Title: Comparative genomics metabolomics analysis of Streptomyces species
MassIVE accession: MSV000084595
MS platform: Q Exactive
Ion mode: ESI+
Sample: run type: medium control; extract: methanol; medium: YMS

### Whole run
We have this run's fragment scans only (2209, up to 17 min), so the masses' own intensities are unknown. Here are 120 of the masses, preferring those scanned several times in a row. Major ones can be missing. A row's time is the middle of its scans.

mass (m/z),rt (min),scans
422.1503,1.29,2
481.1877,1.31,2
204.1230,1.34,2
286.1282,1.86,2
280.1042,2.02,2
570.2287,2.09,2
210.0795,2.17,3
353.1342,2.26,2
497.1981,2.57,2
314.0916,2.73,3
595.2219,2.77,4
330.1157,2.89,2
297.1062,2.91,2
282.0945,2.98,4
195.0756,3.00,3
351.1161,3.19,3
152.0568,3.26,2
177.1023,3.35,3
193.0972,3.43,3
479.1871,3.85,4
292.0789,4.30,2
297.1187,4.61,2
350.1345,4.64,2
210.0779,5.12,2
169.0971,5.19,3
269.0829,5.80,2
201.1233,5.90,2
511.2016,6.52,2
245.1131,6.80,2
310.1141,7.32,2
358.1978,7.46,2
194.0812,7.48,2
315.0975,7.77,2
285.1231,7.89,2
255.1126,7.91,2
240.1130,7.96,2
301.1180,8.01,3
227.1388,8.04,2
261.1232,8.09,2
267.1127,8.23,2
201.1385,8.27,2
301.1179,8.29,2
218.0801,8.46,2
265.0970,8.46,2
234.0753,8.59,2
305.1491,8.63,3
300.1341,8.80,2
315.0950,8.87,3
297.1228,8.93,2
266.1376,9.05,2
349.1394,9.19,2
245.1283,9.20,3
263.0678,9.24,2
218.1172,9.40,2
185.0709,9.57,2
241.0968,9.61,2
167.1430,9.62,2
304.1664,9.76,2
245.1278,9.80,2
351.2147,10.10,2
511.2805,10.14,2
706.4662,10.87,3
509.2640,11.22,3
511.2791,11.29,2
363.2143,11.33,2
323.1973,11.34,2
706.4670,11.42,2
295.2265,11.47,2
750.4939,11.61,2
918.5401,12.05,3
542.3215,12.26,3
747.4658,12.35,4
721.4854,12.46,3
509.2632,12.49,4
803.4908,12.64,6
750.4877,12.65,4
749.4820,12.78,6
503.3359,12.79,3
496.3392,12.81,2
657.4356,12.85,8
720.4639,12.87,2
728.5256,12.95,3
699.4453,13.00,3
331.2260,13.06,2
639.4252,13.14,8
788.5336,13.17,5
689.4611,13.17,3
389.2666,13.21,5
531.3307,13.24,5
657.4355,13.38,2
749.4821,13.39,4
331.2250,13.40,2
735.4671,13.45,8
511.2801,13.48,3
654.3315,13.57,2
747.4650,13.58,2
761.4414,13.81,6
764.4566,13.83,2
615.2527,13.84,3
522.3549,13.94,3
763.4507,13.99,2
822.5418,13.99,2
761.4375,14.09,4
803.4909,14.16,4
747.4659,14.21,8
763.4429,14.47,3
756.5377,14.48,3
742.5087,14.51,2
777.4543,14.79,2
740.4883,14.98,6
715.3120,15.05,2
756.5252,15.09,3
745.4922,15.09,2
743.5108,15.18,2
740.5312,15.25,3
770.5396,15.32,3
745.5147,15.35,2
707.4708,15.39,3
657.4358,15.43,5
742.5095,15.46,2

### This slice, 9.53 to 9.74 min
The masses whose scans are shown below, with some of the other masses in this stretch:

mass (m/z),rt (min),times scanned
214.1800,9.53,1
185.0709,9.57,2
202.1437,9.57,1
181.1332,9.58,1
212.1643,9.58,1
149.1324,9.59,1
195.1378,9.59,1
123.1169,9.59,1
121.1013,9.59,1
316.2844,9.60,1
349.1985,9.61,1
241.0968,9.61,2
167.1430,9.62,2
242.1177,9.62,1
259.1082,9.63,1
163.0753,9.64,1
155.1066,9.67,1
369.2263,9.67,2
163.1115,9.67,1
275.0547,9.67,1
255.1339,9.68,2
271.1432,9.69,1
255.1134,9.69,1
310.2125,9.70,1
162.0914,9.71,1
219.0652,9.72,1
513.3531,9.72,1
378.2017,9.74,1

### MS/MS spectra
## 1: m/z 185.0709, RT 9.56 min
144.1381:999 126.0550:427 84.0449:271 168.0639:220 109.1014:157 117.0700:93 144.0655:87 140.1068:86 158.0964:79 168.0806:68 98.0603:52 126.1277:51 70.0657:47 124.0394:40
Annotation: By mass alone: 117.0700 C9H9+, 109.1014 C8H13+, 84.0449 C4H6NO+. No confident formula. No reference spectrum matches.

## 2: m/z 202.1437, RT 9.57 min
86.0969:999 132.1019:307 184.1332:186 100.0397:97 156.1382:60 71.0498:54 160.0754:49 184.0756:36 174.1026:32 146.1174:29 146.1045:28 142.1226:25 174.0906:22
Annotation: Ion C10H20NO3+, likely [M+H]+ of C10H19NO3; structure open. Likely class: Carboxylic acids and derivatives.
Peak formulas, by exact mass: 184.1332 = C10H18NO2+ (H2O lost); 156.1382 = C9H18NO+ (CH2O2 lost); 132.1019 = C6H14NO2+ (C4H6O lost); 100.0397 = C4H6NO2+ (C6H14O lost); 86.0969 = C5H12N+ (C5H8O3 lost); 71.0498 = C4H7O+ (C6H13NO2 lost)

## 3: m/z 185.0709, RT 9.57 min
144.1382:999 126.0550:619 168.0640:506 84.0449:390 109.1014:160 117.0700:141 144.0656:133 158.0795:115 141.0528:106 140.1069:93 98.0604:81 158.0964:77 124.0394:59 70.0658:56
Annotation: By mass alone: 117.0700 C9H9+, 109.1014 C8H13+, 84.0449 C4H6NO+. No confident formula. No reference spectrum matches.

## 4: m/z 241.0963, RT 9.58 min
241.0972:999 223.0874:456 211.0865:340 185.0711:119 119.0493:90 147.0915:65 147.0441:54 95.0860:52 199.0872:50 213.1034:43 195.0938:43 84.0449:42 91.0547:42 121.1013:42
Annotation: Mass differences fit CH2O to 211.0865, C2H2O to 199.0872. Tentative formulas, best first: C14H13N2O2+ 0.85. The first would be C14H12N2O2 as [M+H]+. If C14H13N2O2+: assigned product ions: 223.0874 C14H11N2O+, 213.1034 C13H13N2O+, 211.0865 C13H11N2O+, 199.0872 C12H11N2O+, 185.0711 C11H9N2O+, 147.0441 C9H7O2+, 119.0493 C8H7O+, 91.0547 C7H7+, 84.0449 C4H6NO+. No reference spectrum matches.

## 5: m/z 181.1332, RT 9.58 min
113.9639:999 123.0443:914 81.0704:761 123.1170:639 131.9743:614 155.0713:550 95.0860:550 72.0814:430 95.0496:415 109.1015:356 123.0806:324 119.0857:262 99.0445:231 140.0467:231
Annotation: Ion C10H17N2O+, likely [M+H]+ of C10H16N2O; structure open. A better scan would help confirm this.
Peak formulas, by exact mass: 123.1170 = C9H15+ (CH2N2O lost); 123.0806 = C8H11O+ (C2H6N2 lost); 119.0857 = C9H11+ (CH6N2O lost); 109.1015 = C8H13+ (C2H4N2O lost); 95.0860 = C7H11+ (C3H6N2O lost); 95.0496 = C6H7O+ (C4H10N2 lost); 81.0704 = C6H9+ (C4H8N2O lost); 72.0814 = C4H10N+ (C6H7NO lost)

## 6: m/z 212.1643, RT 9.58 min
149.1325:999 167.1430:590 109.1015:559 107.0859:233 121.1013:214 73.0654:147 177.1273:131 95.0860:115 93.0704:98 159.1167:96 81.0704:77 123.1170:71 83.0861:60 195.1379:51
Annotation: The ion is C12H22NO2+.
Peak formulas, by exact mass: 195.1379 = C12H19O2+ (NH3 lost); 177.1273 = C12H17O+ (H2O + NH3 lost); 167.1430 = C11H19O+ (CH3NO lost); 159.1167 = C12H15+ (2 H2O + NH3 lost); 149.1325 = C11H17+ (CH5NO2 lost); 123.1170 = C9H15+ (C3H7NO2 lost); 121.1013 = C9H13+ (C3H9NO2 lost); 109.1015 = C8H13+ (C4H9NO2 lost); 107.0859 = C8H11+ (C4H11NO2 lost); 95.0860 = C7H11+ (C5H11NO2 lost); 93.0704 = C7H9+ (C5H13NO2 lost); 83.0861 = C6H11+ (C6H11NO2 lost); 81.0704 = C6H9+ (C6H13NO2 lost); 73.0654 = C4H9O+ (C8H13NO lost)

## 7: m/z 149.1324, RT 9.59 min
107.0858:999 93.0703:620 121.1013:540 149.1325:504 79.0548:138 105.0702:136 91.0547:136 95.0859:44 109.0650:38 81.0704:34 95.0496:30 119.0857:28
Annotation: The ion is C11H17+.
Peak formulas, by exact mass: 149.1325 = precursor; 121.1013 = C9H13+ (C2H4 lost); 107.0858 = C8H11+ (C3H6 lost); 105.0702 = C8H9+ (C3H8 lost); 95.0859 = C7H11+ (C4H6 lost); 93.0703 = C7H9+ (C4H8 lost); 91.0547 = C7H7+ (C4H10 lost); 79.0548 = C6H7+ (C5H10 lost)

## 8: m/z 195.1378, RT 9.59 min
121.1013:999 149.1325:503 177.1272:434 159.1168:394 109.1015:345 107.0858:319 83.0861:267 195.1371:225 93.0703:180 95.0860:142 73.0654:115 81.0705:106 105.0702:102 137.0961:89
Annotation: The ion is C12H19O2+.
Peak formulas, by exact mass: 195.1371 = precursor; 177.1272 = C12H17O+ (H2O lost); 159.1168 = C12H15+ (2 H2O lost); 149.1325 = C11H17+ (CH2O2 lost); 137.0961 = C9H13O+ (C3H6O lost); 121.1013 = C9H13+ (C3H6O2 lost); 109.1015 = C8H13+ (C4H6O2 lost); 107.0858 = C8H11+ (C4H8O2 lost); 105.0702 = C8H9+ (C4H10O2 lost); 95.0860 = C7H11+ (C5H8O2 lost); 93.0703 = C7H9+ (C5H10O2 lost); 83.0861 = C6H11+ (C6H8O2 lost); 81.0705 = C6H9+ (C6H10O2 lost); 73.0654 = C4H9O+ (C8H10O lost)

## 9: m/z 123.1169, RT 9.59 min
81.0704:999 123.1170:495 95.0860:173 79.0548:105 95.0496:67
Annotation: The ion is C9H15+.
Peak formulas, by exact mass: 123.1170 = precursor; 95.0860 = C7H11+ (C2H4 lost); 81.0704 = C6H9+ (C3H6 lost); 79.0548 = C6H7+ (C3H8 lost)

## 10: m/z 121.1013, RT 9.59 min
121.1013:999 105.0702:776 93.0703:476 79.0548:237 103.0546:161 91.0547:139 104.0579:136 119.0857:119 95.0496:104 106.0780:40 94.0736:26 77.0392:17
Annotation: The ion is C9H13+. Likely class: Benzene and substituted derivatives.
Peak formulas, by exact mass: 121.1013 = precursor; 105.0702 = C8H9+ (CH4 lost); 93.0703 = C7H9+ (C2H4 lost); 91.0547 = C7H7+ (C2H6 lost); 79.0548 = C6H7+ (C3H6 lost)

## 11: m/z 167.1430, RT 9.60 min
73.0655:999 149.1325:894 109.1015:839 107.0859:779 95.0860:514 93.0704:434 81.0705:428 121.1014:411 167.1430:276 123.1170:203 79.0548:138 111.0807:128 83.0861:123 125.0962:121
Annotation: The ion is C11H19O+.
Peak formulas, by exact mass: 167.1430 = precursor; 149.1325 = C11H17+ (H2O lost); 125.0962 = C8H13O+ (C3H6 lost); 123.1170 = C9H15+ (C2H4O lost); 121.1014 = C9H13+ (C2H6O lost); 111.0807 = C7H11O+ (C4H8 lost); 109.1015 = C8H13+ (C3H6O lost); 107.0859 = C8H11+ (C3H8O lost); 95.0860 = C7H11+ (C4H8O lost); 93.0704 = C7H9+ (C4H10O lost); 83.0861 = C6H11+ (C5H8O lost); 81.0705 = C6H9+ (C5H10O lost); 79.0548 = C6H7+ (C5H12O lost); 73.0655 = C4H9O+ (C7H10 lost)

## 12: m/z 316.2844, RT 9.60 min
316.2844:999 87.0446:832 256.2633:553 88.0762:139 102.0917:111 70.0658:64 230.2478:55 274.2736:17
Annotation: [M+H]+ of C18H37NO3; a weak lead is 2-[dodecyl(2-hydroxyethyl)amino]ethyl acetate, CCCCCCCCCCCCN(CCO)CCOC(C)=O or something close to it.
Peak formulas, by exact mass: 316.2844 = precursor; 256.2633 = C16H34NO+ (C2H4O2 lost); 230.2478 = C14H32NO+ (C4H6O2 lost); 102.0917 = C5H12NO+; 88.0762 = C4H10NO+; 87.0446 = C4H7O2+; 70.0658 = C4H8N+

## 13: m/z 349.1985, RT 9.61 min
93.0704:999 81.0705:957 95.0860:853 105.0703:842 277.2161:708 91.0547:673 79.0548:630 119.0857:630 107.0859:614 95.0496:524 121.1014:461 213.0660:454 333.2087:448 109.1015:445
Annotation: Ion formula probably C18H30NaO5+. The call may need more than this one scan.
Peak formulas, by exact mass: 121.1014 = C9H13+; 119.0857 = C9H11+; 109.1015 = C8H13+; 107.0859 = C8H11+; 105.0703 = C8H9+; 95.0860 = C7H11+; 95.0496 = C6H7O+; 93.0704 = C7H9+; 91.0547 = C7H7+; 81.0705 = C6H9+; 79.0548 = C6H7+

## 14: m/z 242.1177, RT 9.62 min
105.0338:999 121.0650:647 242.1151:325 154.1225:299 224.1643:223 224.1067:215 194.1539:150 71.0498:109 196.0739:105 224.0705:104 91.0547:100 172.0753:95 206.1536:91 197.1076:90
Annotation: Ion C15H16NO2+, likely [M+H]+ of C15H15NO2; structure open.
Possible structures for C15H15NO2 [M+H]+ (probability): N-Benzoyltyramine, O=C(NCCc1ccc(O)cc1)c1ccccc1: 29%; N-benzoyl-2-hydroxyphenethylamine, O=C(NCCc1ccccc1O)c1ccccc1: 6%; N-[2-(3-hydroxyphenyl)ethyl]benzamide, O=C(NCCc1cccc(O)c1)c1ccccc1: 5%; something else: 60%
Peak formulas, by exact mass: 242.1151 = precursor; 224.1067 = C15H14NO+ (H2O lost); 172.0753 = C11H10NO+ (C4H6O lost); 121.0650 = C8H9O+ (C7H7NO lost); 105.0338 = C7H5O+ (C8H11NO lost); 91.0547 = C7H7+ (C8H9NO2 lost); 71.0498 = C4H7O+ (C11H9NO lost)

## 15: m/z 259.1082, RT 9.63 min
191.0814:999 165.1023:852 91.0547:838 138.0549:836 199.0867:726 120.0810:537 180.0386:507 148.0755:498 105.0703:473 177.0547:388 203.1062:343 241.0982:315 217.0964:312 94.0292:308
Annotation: Mass differences fit H2O to 241.0982, C2H4O2 to 199.0867. Tentative formulas, best first: C14H15N2O3+ 0.69. If C14H15N2O3+: fragments: 241.0982 C14H13N2O2+, 203.1062 C13H15O2+, 199.0867 C12H11N2O+, 191.0814 C10H11N2O2+, 177.0547 C10H9O3+, 148.0755 C9H10NO+, 138.0549 C7H8NO2+, 120.0810 C8H10N+, 105.0703 C8H9+, 94.0292 C5H4NO+, 91.0547 C7H7+. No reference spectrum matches.

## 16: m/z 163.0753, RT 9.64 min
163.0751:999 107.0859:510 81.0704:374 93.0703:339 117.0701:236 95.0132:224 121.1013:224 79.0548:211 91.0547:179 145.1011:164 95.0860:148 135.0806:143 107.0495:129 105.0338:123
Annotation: The ion is C10H11O2+.
Peak formulas, by exact mass: 163.0751 = precursor; 135.0806 = C9H11O+ (CO lost); 117.0701 = C9H9+ (CH2O2 lost); 107.0859 = C8H11+ (C2O2 lost); 107.0495 = C7H7O+ (C3H4O lost); 105.0338 = C7H5O+ (C3H6O lost); 95.0132 = C5H3O2+ (C5H8 lost); 93.0703 = C7H9+ (C3H2O2 lost); 91.0547 = C7H7+ (C3H4O2 lost); 81.0704 = C6H9+ (C4H2O2 lost); 79.0548 = C6H7+ (C4H4O2 lost)

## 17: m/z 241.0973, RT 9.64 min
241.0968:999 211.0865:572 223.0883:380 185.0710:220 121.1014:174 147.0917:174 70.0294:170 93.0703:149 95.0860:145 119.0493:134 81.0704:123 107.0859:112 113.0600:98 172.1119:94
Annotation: Ion formula probably C14H13N2O2+.
Peak formulas, by exact mass: 241.0968 = precursor; 211.0865 = C13H11N2O+ (CH2O lost); 185.0710 = C11H9N2O+ (C3H4O lost); 119.0493 = C8H7O+ (C6H6N2O lost); 113.0600 = C6H9O2+ (C8H4N2 lost); 93.0703 = C7H9+ (C7H4N2O2 lost); 81.0704 = C6H9+ (C8H4N2O2 lost); 70.0294 = C3H4NO+ (C11H9NO lost)

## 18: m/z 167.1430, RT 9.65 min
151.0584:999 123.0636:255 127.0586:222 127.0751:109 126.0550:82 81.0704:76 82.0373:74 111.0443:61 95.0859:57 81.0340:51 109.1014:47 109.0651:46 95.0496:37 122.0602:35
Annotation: The ion is C11H19O+. A better scan would help confirm this. Some main peaks are unassigned, so the spectrum may be mixed.

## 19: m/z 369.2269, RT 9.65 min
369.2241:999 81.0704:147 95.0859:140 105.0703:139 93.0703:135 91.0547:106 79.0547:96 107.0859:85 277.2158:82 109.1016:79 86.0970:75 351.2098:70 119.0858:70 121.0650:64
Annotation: By mass alone: 121.0650 C8H9O+, 119.0858 C9H11+, 109.1016 C8H13+, 107.0859 C8H11+, 105.0703 C8H9+, 95.0859 C7H11+, 93.0703 C7H9+, 91.0547 C7H7+, 86.0970 C5H12N+, 81.0704 C6H9+, 79.0547 C6H7+. No confident formula. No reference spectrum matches.

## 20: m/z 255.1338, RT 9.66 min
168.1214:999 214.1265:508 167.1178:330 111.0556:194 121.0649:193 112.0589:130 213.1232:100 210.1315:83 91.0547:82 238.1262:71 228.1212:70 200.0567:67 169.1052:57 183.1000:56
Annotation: Ion formula probably C12H19N2O4+. Another ion of the same compound would help confirm this.

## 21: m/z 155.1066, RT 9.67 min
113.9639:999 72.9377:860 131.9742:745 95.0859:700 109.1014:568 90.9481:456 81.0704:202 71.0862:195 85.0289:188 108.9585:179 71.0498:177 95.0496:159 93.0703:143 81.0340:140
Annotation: Ion C9H15O2+, likely [M+H]+ of C9H14O2; structure open. Some main peaks are unassigned, so the spectrum may be mixed.

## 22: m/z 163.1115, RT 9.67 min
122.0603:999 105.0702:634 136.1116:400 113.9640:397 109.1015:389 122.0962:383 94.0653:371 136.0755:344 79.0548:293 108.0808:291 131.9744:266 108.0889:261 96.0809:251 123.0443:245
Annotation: By mass alone: 122.0962 C8H12N+, 109.1015 C8H13+, 108.0808 C7H10N+, 105.0702 C8H9+, 96.0809 C6H10N+, 94.0653 C6H8N+, 79.0548 C6H7+. No confident formula. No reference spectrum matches.

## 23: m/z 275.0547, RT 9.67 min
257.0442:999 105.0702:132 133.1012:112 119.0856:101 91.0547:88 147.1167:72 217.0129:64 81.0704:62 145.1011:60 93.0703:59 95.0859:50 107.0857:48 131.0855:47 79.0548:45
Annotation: Ion C14H11O6+, likely [M+H]+ of C14H10O6; structure open.
Peak formulas, by exact mass: 257.0442 = C14H9O5+ (H2O lost); 91.0547 = C7H7+ (C7H4O6 lost); 79.0548 = C6H7+ (C8H4O6 lost)

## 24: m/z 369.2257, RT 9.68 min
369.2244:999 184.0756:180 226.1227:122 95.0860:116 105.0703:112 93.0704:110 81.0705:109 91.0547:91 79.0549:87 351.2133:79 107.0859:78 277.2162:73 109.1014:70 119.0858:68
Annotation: By mass alone: 119.0858 C9H11+, 109.1014 C8H13+, 107.0859 C8H11+, 105.0703 C8H9+, 95.0860 C7H11+, 93.0704 C7H9+, 91.0547 C7H7+. No confident formula. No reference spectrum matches.

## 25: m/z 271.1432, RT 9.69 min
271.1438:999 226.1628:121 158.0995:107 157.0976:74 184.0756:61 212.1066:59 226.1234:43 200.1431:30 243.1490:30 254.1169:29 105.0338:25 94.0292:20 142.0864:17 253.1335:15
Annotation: Mass differences fit NH3 to 254.1169, H2O to 253.1335, CO to 243.1490, CH3NO to 226.1234. By mass alone: 157.0976 C7H13N2O2+, 142.0864 C7H12NO2+, 94.0292 C5H4NO+. No confident formula. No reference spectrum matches.

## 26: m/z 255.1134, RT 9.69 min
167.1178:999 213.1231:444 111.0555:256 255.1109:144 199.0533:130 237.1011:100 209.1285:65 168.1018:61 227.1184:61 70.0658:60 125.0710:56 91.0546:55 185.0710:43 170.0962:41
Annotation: Ion formula probably C15H15N2O2+. A better scan would help confirm this.

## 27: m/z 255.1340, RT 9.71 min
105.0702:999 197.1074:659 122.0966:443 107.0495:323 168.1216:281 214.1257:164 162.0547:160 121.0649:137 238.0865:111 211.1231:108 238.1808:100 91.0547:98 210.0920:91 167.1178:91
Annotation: Ion formula probably C12H19N2O4+.
Peak formulas, by exact mass: 167.1178 = C9H15N2O+ (C3H4O3 lost); 162.0547 = C9H8NO2+; 122.0966 = C8H12N+ (C4H7NO4 lost); 121.0649 = C8H9O+ (C4H10N2O3 lost); 107.0495 = C7H7O+ (C5H12N2O3 lost); 105.0702 = C8H9+ (C4H10N2O4 lost); 91.0547 = C7H7+ (C5H12N2O4 lost)

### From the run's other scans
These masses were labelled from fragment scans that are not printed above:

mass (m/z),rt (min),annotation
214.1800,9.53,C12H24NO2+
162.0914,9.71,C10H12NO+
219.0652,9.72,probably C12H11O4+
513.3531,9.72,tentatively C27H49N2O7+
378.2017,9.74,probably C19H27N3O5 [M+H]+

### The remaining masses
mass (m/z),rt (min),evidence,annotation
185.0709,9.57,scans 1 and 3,unknown
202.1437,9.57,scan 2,probably C10H19NO3 [M+H]+
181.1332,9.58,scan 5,probably C10H16N2O [M+H]+
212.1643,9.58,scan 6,C12H22NO2+
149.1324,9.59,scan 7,C11H17+
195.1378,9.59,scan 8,C12H19O2+
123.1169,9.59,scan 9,C9H15+
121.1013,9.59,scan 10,C9H13+
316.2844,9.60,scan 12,"tentatively 2-[dodecyl(2-hydroxyethyl)amino]ethyl acetate or an isomer, C18H37NO3 [M+H]+, usually a lab contaminant"
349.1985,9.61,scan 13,tentatively C18H30NaO5+
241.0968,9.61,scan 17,tentatively C14H13N2O2+
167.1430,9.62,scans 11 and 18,C11H19O+
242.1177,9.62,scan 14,probably C15H15NO2 [M+H]+
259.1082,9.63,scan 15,unknown
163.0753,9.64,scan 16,C10H11O2+
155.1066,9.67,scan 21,probably C9H14O2 [M+H]+ (the spectrum may be mixed)
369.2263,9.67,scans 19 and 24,unknown
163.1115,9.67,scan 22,unknown
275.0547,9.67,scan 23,probably C14H10O6 [M+H]+
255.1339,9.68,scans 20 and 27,tentatively C12H19N2O4+
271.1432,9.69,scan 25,unknown
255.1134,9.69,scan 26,tentatively C15H15N2O2+
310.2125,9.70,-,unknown